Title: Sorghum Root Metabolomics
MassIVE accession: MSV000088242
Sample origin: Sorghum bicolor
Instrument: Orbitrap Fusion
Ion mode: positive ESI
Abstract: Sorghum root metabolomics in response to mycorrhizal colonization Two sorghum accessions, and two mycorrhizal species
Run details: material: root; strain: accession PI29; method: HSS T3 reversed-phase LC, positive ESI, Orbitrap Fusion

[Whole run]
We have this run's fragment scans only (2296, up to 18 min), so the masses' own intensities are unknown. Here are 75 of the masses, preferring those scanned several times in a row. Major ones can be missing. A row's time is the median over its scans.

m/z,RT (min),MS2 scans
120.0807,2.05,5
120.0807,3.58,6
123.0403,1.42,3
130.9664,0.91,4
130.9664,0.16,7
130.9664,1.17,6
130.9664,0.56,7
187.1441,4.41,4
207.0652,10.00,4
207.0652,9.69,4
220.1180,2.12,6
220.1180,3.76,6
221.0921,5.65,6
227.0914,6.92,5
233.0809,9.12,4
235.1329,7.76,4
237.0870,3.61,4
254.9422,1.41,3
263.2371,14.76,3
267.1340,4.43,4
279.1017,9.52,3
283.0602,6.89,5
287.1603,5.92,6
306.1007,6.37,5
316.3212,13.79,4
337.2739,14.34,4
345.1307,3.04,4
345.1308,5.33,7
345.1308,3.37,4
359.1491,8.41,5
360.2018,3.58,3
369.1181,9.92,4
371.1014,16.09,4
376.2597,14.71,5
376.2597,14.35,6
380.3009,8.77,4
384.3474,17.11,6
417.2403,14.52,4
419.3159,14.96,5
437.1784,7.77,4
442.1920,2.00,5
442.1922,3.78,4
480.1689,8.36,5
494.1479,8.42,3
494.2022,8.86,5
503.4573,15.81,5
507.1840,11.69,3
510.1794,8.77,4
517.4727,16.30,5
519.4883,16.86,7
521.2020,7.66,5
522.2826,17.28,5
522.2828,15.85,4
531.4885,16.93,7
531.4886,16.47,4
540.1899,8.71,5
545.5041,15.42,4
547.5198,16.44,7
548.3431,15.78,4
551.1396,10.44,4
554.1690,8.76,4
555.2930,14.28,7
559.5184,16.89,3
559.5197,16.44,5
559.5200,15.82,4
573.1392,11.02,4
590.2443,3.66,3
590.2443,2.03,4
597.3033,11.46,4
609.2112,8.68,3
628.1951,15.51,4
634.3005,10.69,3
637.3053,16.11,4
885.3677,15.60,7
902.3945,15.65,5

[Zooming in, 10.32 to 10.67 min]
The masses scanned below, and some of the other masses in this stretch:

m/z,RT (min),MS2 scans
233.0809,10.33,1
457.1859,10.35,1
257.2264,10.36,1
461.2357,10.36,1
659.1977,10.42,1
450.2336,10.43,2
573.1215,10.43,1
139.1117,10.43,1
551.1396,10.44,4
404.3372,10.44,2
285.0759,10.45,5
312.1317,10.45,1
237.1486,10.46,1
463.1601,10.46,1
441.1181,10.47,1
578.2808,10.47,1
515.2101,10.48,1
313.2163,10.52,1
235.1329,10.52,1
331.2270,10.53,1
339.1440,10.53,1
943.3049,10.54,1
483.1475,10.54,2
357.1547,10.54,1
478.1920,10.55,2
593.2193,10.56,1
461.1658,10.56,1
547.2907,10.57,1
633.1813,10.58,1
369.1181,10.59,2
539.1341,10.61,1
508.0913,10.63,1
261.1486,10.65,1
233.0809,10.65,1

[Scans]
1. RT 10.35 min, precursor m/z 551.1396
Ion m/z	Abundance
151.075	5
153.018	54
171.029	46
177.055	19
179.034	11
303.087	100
Ion C25H27O14+, likely [M+H]+ of C25H26O14; structure open. Class: Flavonoids.
Assigned peaks:
- 151.075 C9H11O2+
- 153.018 C7H5O4+
- 171.029 C7H7O5+
- 177.055 C10H9O3+
- 179.034 C9H7O4+
Ranked candidates for C25H26O14 [M+H]+:
- 0.19 COc1ccc(C2CC(=O)c3c(O)cc(OC4OC(COC(=O)CC(=O)O)C(O)C(O)C4O)cc3O2)cc1O (in silico)
- 0.81 something else

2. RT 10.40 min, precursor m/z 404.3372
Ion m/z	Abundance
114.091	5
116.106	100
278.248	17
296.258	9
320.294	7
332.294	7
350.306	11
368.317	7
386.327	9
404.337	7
Ion C22H46NO5+, likely [M+H]+ of C22H45NO5; structure open.
Assigned peaks:
- 114.091 C6H12NO+
- 116.106 C6H14NO+
- 320.294 C21H38NO+
- 332.294 C22H38NO+
- 404.337 C22H46NO5+ precursor

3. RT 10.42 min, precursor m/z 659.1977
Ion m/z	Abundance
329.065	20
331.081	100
Tentative composition C32H35O15+. This ion alone may not settle the call.
Assigned peaks:
- 329.065 C17H13O7+
- 331.081 C17H15O7+

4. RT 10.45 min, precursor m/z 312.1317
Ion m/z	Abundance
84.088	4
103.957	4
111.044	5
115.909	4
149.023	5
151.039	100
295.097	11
Tentative composition C19H19O4+. The selected precursor is its M+1 isotope peak.

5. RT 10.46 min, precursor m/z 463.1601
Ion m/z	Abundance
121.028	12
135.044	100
Tentative composition C23H27O10+.
Assigned peaks:
- 121.028 C7H5O2+
- 135.044 C8H7O2+

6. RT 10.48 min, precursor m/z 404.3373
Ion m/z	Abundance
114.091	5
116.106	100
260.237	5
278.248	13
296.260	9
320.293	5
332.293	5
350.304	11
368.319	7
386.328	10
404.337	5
Ion C22H46NO5+, likely [M+H]+ of C22H45NO5; structure open.
Assigned peaks:
- 114.091 C6H12NO+
- 116.106 C6H14NO+
- 320.293 C21H38NO+
- 332.293 C22H38NO+
- 350.304 C22H40NO2+
- 404.337 C22H46NO5+ precursor

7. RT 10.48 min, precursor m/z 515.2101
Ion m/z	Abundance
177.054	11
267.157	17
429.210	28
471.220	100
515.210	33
Ion C22H36NaO12+, likely [M+Na]+ of C22H36O12; structure open.

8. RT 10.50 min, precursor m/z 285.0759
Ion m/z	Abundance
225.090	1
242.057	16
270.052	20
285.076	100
Tentatively Acacetin, COc1ccc(-c2cc(=O)c3c(O)cc(O)cc3o2)cc1 or a related isomer (C16H12O5, [M+H]+).
Assigned peaks:
- 242.057 C14H10O4+•
- 270.052 C15H10O5+•
- 285.076 C16H13O5+ precursor
Ranked candidates for C16H12O5 [M+H]+:
- 0.21 Acacetin, COc1ccc(-c2cc(=O)c3c(O)cc(O)cc3o2)cc1
- 0.08 Genkwanin, COc1cc(O)c2c(=O)cc(-c3ccc(O)cc3)oc2c1
- 0.71 something else

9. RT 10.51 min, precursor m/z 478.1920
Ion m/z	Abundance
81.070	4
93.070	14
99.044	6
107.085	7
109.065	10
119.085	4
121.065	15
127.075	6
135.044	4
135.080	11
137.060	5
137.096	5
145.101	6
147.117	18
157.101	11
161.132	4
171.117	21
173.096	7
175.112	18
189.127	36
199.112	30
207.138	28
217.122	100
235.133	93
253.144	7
Tentative composition C20H32NO12+.
Assigned peaks:
- 81.070 C6H9+
- 93.070 C7H9+
- 99.044 C5H7O2+
- 107.085 C8H11+
- 109.065 C7H9O+
- 119.085 C9H11+
- 121.065 C8H9O+
- 127.075 C7H11O2+
- 135.044 C8H7O2+
- 135.080 C9H11O+
- 137.060 C8H9O2+
- 137.096 C9H13O+
- 145.101 C11H13+
- 147.117 C11H15+
- 157.101 C12H13+
- 161.132 C12H17+
- 171.117 C13H15+
- 173.096 C12H13O+
- 175.112 C12H15O+
- 189.127 C13H17O+
- 199.112 C14H15O+
- 207.138 C13H19O2+
- 217.122 C14H17O2+
- 235.133 C14H19O3+

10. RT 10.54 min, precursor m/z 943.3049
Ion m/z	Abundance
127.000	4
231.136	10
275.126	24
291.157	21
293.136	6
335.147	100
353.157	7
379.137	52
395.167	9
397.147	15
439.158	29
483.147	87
Tentative composition C40H56NaO24+.
Assigned peaks:
- 127.000 C3H4NaO4+
- 231.136 C13H20NaO2+
- 293.136 C16H21O5+
- 379.137 C19H23O8+
- 397.147 C19H25O9+
- 439.158 C21H27O10+

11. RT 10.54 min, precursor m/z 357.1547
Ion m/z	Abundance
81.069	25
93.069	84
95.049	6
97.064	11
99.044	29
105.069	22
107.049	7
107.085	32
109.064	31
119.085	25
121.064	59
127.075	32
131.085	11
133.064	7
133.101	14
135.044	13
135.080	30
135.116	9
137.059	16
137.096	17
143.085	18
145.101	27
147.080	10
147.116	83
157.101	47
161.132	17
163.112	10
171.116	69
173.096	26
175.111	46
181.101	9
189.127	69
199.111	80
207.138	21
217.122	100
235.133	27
Ion C17H25O8+, likely [M+H]+ of C17H24O8; structure open.
Assigned peaks:
- 81.069 C6H9+
- 93.069 C7H9+
- 95.049 C6H7O+
- 97.064 C6H9O+
- 99.044 C5H7O2+
- 105.069 C8H9+
- 107.049 C7H7O+
- 107.085 C8H11+
- 109.064 C7H9O+
- 119.085 C9H11+
- 121.064 C8H9O+
- 127.075 C7H11O2+
- 131.085 C10H11+
- 133.064 C9H9O+
- 133.101 C10H13+
- 135.044 C8H7O2+
- 135.080 C9H11O+
- 135.116 C10H15+
- 137.059 C8H9O2+
- 137.096 C9H13O+
- 143.085 C11H11+
- 145.101 C11H13+
- 147.080 C10H11O+
- 147.116 C11H15+
- 157.101 C12H13+
- 161.132 C12H17+
- 163.112 C11H15O+
- 171.116 C13H15+
- 173.096 C12H13O+
- 175.111 C12H15O+
- 181.101 C14H13+
- 189.127 C13H17O+
- 199.111 C14H15O+
- 207.138 C13H19O2+
- 217.122 C14H17O2+
- 235.133 C14H19O3+

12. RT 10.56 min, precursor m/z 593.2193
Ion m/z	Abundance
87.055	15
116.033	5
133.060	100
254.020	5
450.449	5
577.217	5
Formula candidates: C24H37N2O15+ 0.56. If C24H37N2O15+: assigned product ions: 133.060 C4H9N2O3+, 116.033 C4H6NO3+, 87.055 C3H7N2O+. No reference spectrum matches.

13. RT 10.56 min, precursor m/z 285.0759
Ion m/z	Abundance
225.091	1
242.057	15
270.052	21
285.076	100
Tentatively Acacetin, COc1ccc(-c2cc(=O)c3c(O)cc(O)cc3o2)cc1 or a related isomer (C16H12O5, [M+H]+).
Assigned peaks:
- 242.057 C14H10O4+•
- 270.052 C15H10O5+•
- 285.076 C16H13O5+ precursor
Ranked candidates for C16H12O5 [M+H]+:
- 0.21 Acacetin, COc1ccc(-c2cc(=O)c3c(O)cc(O)cc3o2)cc1
- 0.08 Genkwanin, COc1cc(O)c2c(=O)cc(-c3ccc(O)cc3)oc2c1
- 0.71 something else

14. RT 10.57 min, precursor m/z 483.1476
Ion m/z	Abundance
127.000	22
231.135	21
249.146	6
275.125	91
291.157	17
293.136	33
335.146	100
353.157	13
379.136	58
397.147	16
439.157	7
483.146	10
Ion C20H28NaO12+, likely [M+Na]+ of C20H28O12; structure open.

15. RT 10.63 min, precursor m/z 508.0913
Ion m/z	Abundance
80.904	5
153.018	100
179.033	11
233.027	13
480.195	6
Formula candidates: C16H23NNaO16+ 0.34. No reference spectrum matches.

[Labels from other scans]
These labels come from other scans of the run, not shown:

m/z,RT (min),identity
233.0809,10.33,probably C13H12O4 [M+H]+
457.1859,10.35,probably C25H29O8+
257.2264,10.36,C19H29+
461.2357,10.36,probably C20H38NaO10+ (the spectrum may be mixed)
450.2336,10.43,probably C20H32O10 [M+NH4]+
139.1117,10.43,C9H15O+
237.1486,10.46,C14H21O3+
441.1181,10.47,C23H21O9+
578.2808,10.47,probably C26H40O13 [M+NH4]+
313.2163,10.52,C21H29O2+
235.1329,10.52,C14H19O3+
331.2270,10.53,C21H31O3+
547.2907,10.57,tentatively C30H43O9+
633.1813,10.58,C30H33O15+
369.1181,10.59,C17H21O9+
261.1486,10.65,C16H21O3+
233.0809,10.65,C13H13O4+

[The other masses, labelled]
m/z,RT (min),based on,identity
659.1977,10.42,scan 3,tentatively C32H35O15+
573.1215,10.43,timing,probably [M+Na]+ of the molecule that gives 551.1396 (C25H26O14)
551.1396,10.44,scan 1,probably C25H26O14 [M+H]+
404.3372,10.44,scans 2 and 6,probably C22H45NO5 [M+H]+
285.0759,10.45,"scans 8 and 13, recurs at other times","tentatively Acacetin or an isomer, C16H12O5 [M+H]+ (perhaps background, or a peak's tail)"
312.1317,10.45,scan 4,perhaps an isotope peak of C19H19O4+
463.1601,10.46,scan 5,tentatively C23H27O10+
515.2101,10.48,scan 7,probably C22H36O12 [M+Na]+
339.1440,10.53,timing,probably [M+H-H2O]+ of the molecule that gives 357.1547 (C17H24O8)
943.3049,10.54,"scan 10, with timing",probably [2M+Na]+ of the molecule that gives 483.1475 (C20H28O12)
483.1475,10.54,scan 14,probably C20H28O12 [M+Na]+
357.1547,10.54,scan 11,probably C17H24O8 [M+H]+
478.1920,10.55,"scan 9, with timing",probably [M+NH4]+ of the molecule that gives 483.1475 (C20H28O12)
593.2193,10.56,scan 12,unassigned
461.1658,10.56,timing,probably [M+H]+ of the molecule that gives 483.1475 (C20H28O12)
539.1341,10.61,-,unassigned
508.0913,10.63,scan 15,unassigned

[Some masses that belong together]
- At 10.44 min, 2 masses probably come from one molecule, C25H26O14: 551.1396 [M+H]+ and 573.1215 [M+Na]+.
- At 10.54 min, 4 masses probably come from one molecule, C20H28O12: 483.1475 [M+Na]+, 461.1658 [M+H]+, 478.1920 [M+NH4]+ and 943.3049 [2M+Na]+.
- At 10.54 min, 2 masses probably come from one molecule, C17H24O8: 357.1547 [M+H]+ and 339.1440 [M+H-H2O]+.